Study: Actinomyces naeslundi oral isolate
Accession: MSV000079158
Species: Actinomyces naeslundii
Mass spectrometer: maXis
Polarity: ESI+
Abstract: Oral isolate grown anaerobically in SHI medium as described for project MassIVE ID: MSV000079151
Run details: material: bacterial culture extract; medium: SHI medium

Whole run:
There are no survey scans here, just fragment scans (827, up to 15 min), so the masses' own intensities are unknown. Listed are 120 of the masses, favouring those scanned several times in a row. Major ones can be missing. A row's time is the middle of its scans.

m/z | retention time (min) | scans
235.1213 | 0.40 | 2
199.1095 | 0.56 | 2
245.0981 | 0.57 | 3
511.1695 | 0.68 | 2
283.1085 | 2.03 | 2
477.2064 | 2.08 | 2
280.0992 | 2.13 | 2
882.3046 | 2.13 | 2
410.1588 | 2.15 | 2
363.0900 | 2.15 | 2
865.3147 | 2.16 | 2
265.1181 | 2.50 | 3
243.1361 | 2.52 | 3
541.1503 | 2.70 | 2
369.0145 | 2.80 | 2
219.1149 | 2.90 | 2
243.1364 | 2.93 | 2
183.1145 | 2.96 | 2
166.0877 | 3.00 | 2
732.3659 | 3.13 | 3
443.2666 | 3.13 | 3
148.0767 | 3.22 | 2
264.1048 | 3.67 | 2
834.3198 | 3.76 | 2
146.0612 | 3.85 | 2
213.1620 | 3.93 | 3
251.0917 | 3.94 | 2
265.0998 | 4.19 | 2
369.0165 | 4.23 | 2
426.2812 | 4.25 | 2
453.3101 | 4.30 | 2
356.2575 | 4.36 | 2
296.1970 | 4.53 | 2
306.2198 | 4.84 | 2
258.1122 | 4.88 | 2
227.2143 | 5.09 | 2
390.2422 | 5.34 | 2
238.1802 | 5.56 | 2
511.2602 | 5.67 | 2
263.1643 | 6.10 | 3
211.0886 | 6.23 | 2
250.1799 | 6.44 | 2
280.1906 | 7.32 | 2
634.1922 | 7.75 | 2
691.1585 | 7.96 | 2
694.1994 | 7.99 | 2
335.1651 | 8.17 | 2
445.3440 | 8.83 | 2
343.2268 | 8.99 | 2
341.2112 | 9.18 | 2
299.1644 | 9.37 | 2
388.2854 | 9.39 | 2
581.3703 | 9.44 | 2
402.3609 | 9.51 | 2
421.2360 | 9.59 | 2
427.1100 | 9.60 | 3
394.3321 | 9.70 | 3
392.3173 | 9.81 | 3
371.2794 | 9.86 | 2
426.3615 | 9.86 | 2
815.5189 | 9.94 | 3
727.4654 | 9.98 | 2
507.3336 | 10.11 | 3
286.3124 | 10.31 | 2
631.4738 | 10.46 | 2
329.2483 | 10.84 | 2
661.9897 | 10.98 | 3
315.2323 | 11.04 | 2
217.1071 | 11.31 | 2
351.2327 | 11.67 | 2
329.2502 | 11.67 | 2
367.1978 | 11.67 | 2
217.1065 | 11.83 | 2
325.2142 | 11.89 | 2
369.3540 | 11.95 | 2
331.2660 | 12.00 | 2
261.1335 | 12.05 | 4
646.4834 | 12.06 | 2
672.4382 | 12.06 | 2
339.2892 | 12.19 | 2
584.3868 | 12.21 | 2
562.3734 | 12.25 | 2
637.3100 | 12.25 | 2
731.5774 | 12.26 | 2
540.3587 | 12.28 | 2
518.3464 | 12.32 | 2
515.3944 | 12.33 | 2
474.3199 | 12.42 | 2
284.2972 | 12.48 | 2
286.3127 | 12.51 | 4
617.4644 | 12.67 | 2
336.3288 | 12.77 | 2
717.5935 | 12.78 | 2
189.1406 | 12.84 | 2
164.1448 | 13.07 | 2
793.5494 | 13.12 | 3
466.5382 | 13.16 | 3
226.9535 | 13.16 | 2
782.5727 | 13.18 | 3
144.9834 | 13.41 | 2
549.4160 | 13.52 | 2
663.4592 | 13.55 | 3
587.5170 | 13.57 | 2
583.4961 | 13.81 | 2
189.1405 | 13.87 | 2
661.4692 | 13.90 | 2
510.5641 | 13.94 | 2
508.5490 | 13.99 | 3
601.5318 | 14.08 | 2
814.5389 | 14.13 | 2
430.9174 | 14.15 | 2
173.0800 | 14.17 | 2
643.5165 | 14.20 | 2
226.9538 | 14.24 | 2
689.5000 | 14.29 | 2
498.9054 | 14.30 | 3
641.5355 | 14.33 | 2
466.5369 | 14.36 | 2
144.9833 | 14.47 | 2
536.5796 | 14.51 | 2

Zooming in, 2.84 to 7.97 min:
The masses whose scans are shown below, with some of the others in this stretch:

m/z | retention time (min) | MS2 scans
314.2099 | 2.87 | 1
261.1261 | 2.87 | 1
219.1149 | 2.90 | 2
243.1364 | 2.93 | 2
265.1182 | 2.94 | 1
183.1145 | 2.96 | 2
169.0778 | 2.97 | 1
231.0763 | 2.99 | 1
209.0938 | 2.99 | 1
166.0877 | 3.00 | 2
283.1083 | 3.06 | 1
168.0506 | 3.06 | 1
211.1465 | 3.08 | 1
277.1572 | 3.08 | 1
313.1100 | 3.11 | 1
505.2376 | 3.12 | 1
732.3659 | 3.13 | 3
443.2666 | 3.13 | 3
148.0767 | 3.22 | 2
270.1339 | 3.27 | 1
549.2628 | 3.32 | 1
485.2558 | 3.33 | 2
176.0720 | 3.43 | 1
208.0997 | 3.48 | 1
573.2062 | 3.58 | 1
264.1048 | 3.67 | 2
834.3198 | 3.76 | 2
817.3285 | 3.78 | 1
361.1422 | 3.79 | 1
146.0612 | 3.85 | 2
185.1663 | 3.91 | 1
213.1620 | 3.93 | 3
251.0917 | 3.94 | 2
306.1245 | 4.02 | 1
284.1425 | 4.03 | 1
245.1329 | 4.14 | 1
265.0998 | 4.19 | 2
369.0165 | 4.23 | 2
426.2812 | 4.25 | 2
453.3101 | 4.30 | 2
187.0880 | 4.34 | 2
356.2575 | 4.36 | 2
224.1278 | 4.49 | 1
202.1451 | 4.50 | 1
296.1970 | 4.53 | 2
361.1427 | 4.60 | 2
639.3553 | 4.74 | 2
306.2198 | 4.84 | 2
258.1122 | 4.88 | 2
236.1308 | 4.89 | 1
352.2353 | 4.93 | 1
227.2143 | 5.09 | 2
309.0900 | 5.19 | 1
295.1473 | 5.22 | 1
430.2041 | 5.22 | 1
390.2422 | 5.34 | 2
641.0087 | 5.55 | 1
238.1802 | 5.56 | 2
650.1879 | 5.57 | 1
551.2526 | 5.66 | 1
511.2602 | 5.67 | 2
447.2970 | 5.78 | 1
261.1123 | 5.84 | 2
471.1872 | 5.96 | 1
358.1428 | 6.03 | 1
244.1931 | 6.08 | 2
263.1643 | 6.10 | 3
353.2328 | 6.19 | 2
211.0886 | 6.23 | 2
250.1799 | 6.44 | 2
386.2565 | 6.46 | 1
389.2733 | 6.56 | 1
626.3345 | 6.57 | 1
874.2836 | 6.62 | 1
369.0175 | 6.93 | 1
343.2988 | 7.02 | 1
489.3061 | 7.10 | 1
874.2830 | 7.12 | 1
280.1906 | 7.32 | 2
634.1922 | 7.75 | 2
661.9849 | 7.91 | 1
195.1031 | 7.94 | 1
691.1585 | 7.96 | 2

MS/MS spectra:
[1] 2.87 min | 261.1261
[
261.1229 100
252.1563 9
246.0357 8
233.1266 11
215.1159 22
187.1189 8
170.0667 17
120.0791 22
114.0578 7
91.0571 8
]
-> Tentative composition C14H17N2O3+. This scan alone may not settle the call.

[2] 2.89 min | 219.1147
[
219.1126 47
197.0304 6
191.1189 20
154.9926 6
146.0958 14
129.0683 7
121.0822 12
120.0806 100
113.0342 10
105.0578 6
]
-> Tentative composition C12H15N2O2+. (p = 0.59).
Peak formulas, by exact mass:
  219.1126 precursor
  146.0958 C10H12N+
  120.0806 C8H10N+
  113.0342 C4H5N2O2+

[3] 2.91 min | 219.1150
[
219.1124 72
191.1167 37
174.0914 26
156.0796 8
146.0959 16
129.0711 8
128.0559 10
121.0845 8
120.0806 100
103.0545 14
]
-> Tentative composition C12H15N2O2+. (p = 0.58).
Peak formulas, by exact mass:
  219.1124 precursor
  191.1167 C11H15N2O+
  174.0914 C11H12NO+
  156.0796 C11H10N+
  146.0959 C10H12N+
  120.0806 C8H10N+
  103.0545 C8H7+

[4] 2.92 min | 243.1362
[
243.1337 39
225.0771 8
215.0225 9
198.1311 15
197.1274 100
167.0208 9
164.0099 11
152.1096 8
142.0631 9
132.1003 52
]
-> Tentative composition C11H19N2O4+. (p = 0.59).
Structure candidates for C11H18N2O4 [M+H]+, most likely first:
  Pyroglutamylleucine, CC(C)CC(NC(=O)C1CCC(=O)N1)C(=O)O (0.32)
  PyroglutamylIsoleucine, CCC(C)C(NC(=O)C1CCC(=O)N1)C(=O)O (0.07)
  not listed (0.61)
Peak formulas, by exact mass:
  243.1337 precursor
  197.1274 C10H17N2O2+

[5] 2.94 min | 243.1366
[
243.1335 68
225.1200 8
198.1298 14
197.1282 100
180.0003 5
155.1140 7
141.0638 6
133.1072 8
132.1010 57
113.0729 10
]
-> Ion C11H19N2O4+, likely [M+H]+ of C11H18N2O4; structure open. This scan alone may not settle the call. (p = 0.81).
Structure candidates for C11H18N2O4 [M+H]+, most likely first:
  Pyroglutamylleucine, CC(C)CC(NC(=O)C1CCC(=O)N1)C(=O)O (0.24)
  PyroglutamylIsoleucine, CCC(C)C(NC(=O)C1CCC(=O)N1)C(=O)O (0.06)
  not listed (0.70)
Peak formulas, by exact mass:
  243.1335 precursor
  197.1282 C10H17N2O2+
  132.1010 C6H14NO2+

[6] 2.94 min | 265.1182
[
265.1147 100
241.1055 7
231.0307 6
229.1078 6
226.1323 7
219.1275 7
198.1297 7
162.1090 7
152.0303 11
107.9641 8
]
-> Comes out with scan 5, and together they fit one molecule, C11H18N2O4, as [M+H]+ there and [M+Na]+ here. The ion is then C11H18N2NaO4+.

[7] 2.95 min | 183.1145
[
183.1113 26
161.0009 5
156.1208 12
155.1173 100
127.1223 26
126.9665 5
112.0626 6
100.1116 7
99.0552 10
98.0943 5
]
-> Ion C9H15N2O2+, likely [M+H]+ of C9H14N2O2; structure open. (p = 0.83).
Peak formulas, by exact mass:
  183.1113 precursor
  155.1173 C8H15N2O+
  127.1223 C7H15N2+
  100.1116 C6H14N+
  99.0552 C4H7N2O+

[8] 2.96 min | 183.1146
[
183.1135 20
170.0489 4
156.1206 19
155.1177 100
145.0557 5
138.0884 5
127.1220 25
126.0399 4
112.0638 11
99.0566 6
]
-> Ion C9H15N2O2+, likely [M+H]+ of C9H14N2O2; structure open. (p = 0.84).
Peak formulas, by exact mass:
  183.1135 precursor
  155.1177 C8H15N2O+
  127.1220 C7H15N2+

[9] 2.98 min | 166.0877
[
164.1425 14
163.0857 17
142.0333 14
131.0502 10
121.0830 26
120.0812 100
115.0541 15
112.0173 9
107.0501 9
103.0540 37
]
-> Ion C9H12NO2+, likely [M+H]+ of C9H11NO2; structure open. (p = 0.90).
Peak formulas, by exact mass:
  120.0812 C8H10N+
  103.0540 C8H7+

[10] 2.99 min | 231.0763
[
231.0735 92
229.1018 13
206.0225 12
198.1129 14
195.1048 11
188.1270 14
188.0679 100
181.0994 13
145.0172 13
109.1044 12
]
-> Ion formula C10H12N2NaO3+; adduct and structure open. Another ion of the same compound would help confirm this.

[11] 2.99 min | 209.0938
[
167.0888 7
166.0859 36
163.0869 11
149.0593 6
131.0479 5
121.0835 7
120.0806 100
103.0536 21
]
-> [M+H]+ of C10H12N2O3, probably N-carbamoylphenylalanine, NC(=O)NC(Cc1ccccc1)C(=O)O. (p = 0.73).
Structure candidates for C10H12N2O3 [M+H]+, most likely first:
  N-carbamoylphenylalanine, NC(=O)NC(Cc1ccccc1)C(=O)O (0.73)
  not listed (0.27)
Peak formulas, by exact mass:
  166.0859 C9H12NO2+
  163.0869 C9H11N2O+
  149.0593 C9H9O2+ (piece *C(Cc1ccccc1)C(=O)O)
  131.0479 C9H7O+
  120.0806 C8H10N+ phenylalanine immonium
  103.0536 C8H7+

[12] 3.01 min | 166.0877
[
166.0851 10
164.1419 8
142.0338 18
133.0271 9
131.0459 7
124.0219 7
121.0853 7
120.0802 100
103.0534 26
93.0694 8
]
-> Ion C9H12NO2+, likely [M+H]+ of C9H11NO2; structure open. (p = 0.83).
Structure candidates, most likely first:
  Phenylalanine, NC(Cc1ccccc1)C(=O)O as [M+H]+ (0.10)
  Cinnamic acid, O=C(O)C=Cc1ccccc1 as [M+NH4]+ (0.08)
  not listed (0.82)
Peak formulas, by exact mass:
  166.0851 precursor
  120.0802 C8H10N+
  103.0534 C8H7+
  93.0694 C7H9+

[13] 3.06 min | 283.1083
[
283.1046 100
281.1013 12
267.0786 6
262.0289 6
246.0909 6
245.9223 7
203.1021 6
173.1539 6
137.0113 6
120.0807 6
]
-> Tentative composition C14H16N2NaO3+. Another ion of the same compound would help confirm this.

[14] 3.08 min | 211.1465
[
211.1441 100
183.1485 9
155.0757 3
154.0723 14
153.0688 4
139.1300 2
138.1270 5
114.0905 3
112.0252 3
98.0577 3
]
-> [M+H]+ of C11H18N2O2; a weak lead is Cyclo(proline-leucine), CC(C)CC1NC(=O)C2CCCN2C1=O or something close to it. (p = 0.58).
Peak formulas, by exact mass:
  211.1441 precursor
  183.1485 C10H19N2O+
  154.0723 C7H10N2O2+•
  138.1270 C9H16N+
  114.0905 C6H12NO+

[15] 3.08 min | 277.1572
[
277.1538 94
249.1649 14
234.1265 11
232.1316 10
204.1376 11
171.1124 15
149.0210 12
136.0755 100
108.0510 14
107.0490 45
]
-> [M+H]+ of C15H20N2O3; a weak lead is Cyclo(Tyr-Leu), CC(C)CC1NC(=O)C(Cc2ccc(O)cc2)NC1=O or something close to it. (p = 0.58). Class: Carboxylic acids and derivatives.
Structure candidates for C15H20N2O3 [M+H]+, most likely first:
  Cyclo(Tyr-Leu), CC(C)CC1NC(=O)C(Cc2ccc(O)cc2)NC1=O (0.42)
  CCC(C)C1NC(=O)C(Cc2ccc(O)cc2)NC1=O (0.09)
  not listed (0.49)
Peak formulas, by exact mass:
  277.1538 precursor
  232.1316 C14H18NO2+
  204.1376 C13H18NO+
  171.1124 C8H15N2O2+
  136.0755 C8H10NO+
  107.0490 C7H7O+

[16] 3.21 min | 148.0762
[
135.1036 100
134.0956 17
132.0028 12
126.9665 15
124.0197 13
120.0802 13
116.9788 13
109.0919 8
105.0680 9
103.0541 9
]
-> Tentative composition C9H10NO+. Another ion of the same compound would help confirm this. Some main peaks are unassigned, so the spectrum may be mixed.

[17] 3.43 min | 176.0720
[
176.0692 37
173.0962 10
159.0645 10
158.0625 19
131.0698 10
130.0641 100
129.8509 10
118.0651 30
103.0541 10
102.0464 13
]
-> Tentative composition C10H10NO2+. (p = 0.86).
Peak formulas, by exact mass:
  176.0692 precursor
  130.0641 C9H8N+
  118.0651 C8H8N+
  103.0541 C8H7+
  102.0464 C8H6+•

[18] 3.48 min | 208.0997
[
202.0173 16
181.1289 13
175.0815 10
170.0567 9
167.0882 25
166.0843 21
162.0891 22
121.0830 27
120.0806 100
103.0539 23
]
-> Tentative composition C11H14NO3+. This scan alone may not settle the call. Some main peaks are unassigned, so the spectrum may be mixed.

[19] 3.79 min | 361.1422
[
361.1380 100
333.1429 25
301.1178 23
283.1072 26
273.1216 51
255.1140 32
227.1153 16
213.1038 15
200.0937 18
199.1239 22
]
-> Ion C18H21N2O6+, likely [M+H]+ of C18H20N2O6; structure open.

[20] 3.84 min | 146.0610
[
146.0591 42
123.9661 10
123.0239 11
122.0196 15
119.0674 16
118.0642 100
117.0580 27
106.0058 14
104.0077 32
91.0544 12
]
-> Ion formula C9H8NO+; adduct and structure open.

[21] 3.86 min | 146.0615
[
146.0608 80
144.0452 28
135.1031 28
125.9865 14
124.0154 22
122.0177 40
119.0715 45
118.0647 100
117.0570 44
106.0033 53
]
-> Ion formula C9H8NO+; adduct and structure open. This scan alone may not settle the call. Some main peaks are unassigned, so the spectrum may be mixed.

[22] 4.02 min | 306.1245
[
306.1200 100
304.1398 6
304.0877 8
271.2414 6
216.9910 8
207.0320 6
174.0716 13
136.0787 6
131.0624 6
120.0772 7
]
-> Ion formula C16H17N3NaO2+; adduct and structure open. Another ion of the same compound would help confirm this.

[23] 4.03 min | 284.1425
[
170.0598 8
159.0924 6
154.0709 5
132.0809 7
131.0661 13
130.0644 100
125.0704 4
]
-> cyclo(L-Trp-L-Pro), O=C1NC(Cc2c[nH]c3ccccc23)C(=O)N2CCCC12 or a close isomer (C16H17N3O2, [M+H]+). (p = 0.93).
Peak formulas, by exact mass:
  170.0598 C11H8NO+
  132.0809 C9H10N+
  130.0644 C9H8N+
  125.0704 C6H9N2O+

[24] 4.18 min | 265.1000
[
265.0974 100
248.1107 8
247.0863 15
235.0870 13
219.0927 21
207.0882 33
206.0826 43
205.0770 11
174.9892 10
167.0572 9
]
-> Tentative composition C16H13N2O2+.

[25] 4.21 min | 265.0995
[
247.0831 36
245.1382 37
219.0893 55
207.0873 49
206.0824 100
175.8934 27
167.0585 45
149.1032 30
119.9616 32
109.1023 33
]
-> Tentative composition C16H13N2O2+.

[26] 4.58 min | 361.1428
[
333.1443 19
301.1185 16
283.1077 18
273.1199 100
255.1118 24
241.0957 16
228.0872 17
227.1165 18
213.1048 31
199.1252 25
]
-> Tentative composition C18H21N2O6+. This scan alone may not settle the call.

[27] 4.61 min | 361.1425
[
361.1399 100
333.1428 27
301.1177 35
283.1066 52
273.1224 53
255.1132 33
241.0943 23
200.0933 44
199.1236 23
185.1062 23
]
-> Tentative composition C18H21N2O6+. (p = 0.57).
Peak formulas, by exact mass:
  361.1399 precursor
  333.1428 C17H21N2O5+
  301.1177 C16H17N2O4+
  283.1066 C16H15N2O3+
  273.1224 C15H17N2O3+
  241.0943 C11H15NO5+•
  200.0933 C12H12N2O+•
  185.1062 C12H13N2+

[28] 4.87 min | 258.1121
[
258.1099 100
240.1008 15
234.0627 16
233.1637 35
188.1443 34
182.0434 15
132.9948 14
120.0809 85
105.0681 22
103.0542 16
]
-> Tentative composition C13H17NNaO3+. Another ion of the same compound would help confirm this. Some main peaks are unassigned, so the spectrum may be mixed.

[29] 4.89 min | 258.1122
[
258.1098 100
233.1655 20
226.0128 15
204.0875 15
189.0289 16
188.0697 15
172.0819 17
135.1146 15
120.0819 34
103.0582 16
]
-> Tentative composition C13H17NNaO3+. Another ion of the same compound would help confirm this. Some main peaks are unassigned, so the spectrum may be mixed.

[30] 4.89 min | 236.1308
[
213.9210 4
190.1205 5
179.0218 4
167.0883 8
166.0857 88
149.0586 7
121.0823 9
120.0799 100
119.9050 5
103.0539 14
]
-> Tentative composition C13H18NO3+. (p = 0.81).
Structure candidates for C13H17NO3 [M+H]+, most likely first:
  2-(2-methylpropanoylamino)-3-phenylpropanoic acid, CC(C)C(=O)NC(Cc1ccccc1)C(=O)O (0.28)
  Phe-C4:0, CCCC(=O)NC(Cc1ccccc1)C(=O)O (0.16)
  not listed (0.56)
Peak formulas, by exact mass:
  166.0857 C9H12NO2+
  149.0586 C9H9O2+
  120.0799 C8H10N+
  103.0539 C8H7+

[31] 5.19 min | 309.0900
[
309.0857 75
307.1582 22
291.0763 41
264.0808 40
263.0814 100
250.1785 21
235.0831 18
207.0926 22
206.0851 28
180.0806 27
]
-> Tentative composition C17H13N2O4+.

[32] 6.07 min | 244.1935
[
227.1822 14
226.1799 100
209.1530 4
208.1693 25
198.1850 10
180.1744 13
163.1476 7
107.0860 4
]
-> Ion C13H26NO3+, likely [M+H]+ of C13H25NO3; structure open. This scan alone may not settle the call. (p = 0.91).
Peak formulas, by exact mass:
  226.1799 C13H24NO2+
  209.1530 C13H21O2+
  208.1693 C13H22NO+
  198.1850 C12H24NO+
  180.1744 C12H22N+
  163.1476 C12H19+
  107.0860 C8H11+

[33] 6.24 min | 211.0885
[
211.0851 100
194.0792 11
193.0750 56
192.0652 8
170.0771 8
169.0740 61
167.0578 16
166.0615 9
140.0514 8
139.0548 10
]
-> Ion formula C13H11N2O+; adduct and structure open. This scan alone may not settle the call.

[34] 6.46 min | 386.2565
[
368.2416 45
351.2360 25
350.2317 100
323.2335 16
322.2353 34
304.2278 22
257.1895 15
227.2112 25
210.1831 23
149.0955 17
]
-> Tentative composition C20H36NO6+. (p = 0.58).
Peak formulas, by exact mass:
  368.2416 C20H34NO5+
  350.2317 C20H32NO4+
  322.2353 C19H32NO3+
  257.1895 C18H25O+
  149.0955 C10H13O+

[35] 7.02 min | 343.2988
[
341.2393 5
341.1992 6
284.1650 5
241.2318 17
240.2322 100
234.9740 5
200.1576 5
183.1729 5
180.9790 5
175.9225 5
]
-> Tentative composition C19H39N2O3+. (p = 0.69).
Peak formulas, by exact mass:
  240.2322 C15H30NO+
  183.1729 C12H23O+

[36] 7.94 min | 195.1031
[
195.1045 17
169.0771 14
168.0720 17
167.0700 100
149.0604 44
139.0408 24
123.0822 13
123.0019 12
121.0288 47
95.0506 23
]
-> Ion C11H15O3+, likely [M+H]+ of C11H14O3; structure open.

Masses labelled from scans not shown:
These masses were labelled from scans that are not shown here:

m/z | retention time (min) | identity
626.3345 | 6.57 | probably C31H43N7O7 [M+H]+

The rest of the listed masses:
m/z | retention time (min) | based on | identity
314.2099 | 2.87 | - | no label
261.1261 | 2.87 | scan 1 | tentatively C14H17N2O3+
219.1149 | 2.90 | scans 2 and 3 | tentatively C12H15N2O2+
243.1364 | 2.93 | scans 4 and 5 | probably C11H18N2O4 [M+H]+
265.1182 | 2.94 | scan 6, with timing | probably [M+Na]+ of the molecule that gives 243.1364 (C11H18N2O4)
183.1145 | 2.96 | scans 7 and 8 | probably C9H14N2O2 [M+H]+
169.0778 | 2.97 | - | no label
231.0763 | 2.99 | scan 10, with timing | probably [M+Na]+ of the molecule that gives 209.0938 (likely N-carbamoylphenylalanine)
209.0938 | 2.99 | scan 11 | likely N-carbamoylphenylalanine, C10H12N2O3 [M+H]+
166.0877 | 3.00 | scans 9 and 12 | probably C9H11NO2 [M+H]+
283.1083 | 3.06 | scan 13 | tentatively C14H16N2NaO3+
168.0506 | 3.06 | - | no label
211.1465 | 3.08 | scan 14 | tentatively Cyclo(proline-leucine) or an isomer, C11H18N2O2 [M+H]+
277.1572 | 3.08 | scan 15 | tentatively Cyclo(Tyr-Leu) or an isomer, C15H20N2O3 [M+H]+
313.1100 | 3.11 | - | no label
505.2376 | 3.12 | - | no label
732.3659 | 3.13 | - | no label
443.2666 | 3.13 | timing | probably [2M+Na]+ of the molecule that gives 211.1465 (tentatively Cyclo(proline-leucine) or an isomer)
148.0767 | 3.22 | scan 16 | tentatively C9H10NO+ (the spectrum may be mixed)
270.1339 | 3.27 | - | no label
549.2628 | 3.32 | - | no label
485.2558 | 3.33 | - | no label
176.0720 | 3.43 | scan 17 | tentatively C10H10NO2+
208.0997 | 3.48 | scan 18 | tentatively C11H14NO3+ (the spectrum may be mixed)
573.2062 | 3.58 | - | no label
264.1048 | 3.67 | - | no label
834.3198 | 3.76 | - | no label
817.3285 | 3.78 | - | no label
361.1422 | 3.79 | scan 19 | probably C18H20N2O6 [M+H]+
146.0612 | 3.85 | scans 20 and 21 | probably C9H8NO+
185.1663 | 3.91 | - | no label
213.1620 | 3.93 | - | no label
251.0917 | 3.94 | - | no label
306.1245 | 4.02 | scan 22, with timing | probably [M+Na]+ of the molecule that gives 284.1425 (cyclo(L-Trp-L-Pro) or an isomer)
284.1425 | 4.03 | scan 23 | cyclo(L-Trp-L-Pro) or an isomer, C16H17N3O2 [M+H]+
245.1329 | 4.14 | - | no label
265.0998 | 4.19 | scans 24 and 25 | tentatively C16H13N2O2+
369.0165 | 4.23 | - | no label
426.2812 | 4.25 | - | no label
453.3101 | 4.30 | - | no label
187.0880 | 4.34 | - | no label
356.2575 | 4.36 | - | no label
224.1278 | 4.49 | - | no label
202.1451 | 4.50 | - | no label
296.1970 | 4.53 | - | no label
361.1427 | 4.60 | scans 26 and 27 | tentatively C18H21N2O6+
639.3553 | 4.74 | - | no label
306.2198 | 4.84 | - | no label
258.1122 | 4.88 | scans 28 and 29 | tentatively C13H17NNaO3+ (the spectrum may be mixed)
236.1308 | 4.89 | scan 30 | tentatively C13H18NO3+
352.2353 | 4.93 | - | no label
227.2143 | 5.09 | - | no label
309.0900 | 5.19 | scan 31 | tentatively C17H13N2O4+
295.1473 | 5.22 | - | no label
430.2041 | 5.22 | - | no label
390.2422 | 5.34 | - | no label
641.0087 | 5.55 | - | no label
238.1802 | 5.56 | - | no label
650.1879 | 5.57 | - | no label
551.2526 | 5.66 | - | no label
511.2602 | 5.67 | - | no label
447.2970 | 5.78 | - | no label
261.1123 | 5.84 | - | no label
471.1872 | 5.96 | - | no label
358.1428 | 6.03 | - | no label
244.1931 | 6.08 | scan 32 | probably C13H25NO3 [M+H]+
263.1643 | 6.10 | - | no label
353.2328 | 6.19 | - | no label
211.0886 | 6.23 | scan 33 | probably C13H11N2O+
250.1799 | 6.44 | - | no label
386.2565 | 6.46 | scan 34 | tentatively C20H36NO6+
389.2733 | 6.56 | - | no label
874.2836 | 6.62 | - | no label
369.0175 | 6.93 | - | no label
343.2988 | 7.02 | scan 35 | tentatively C19H39N2O3+
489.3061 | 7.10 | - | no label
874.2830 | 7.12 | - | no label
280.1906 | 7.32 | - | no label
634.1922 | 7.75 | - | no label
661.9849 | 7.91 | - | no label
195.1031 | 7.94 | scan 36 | probably C11H14O3 [M+H]+
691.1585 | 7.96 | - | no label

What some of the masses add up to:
- At 2.93 min, 2 masses probably come from one molecule, C11H18N2O4: 243.1364 [M+H]+ and 265.1182 [M+Na]+.
- At 2.99 min, 2 masses probably come from one molecule, likely N-carbamoylphenylalanine (C10H12N2O3): 209.0938 [M+H]+ and 231.0763 [M+Na]+.
- At 3.08 min, 2 masses probably come from one molecule, tentatively Cyclo(proline-leucine) or an isomer (C11H18N2O2): 211.1465 [M+H]+ and 443.2666 [2M+Na]+.
- At 4.03 min, 2 masses probably come from one molecule, cyclo(L-Trp-L-Pro) or an isomer (C16H17N3O2): 284.1425 [M+H]+ and 306.1245 [M+Na]+.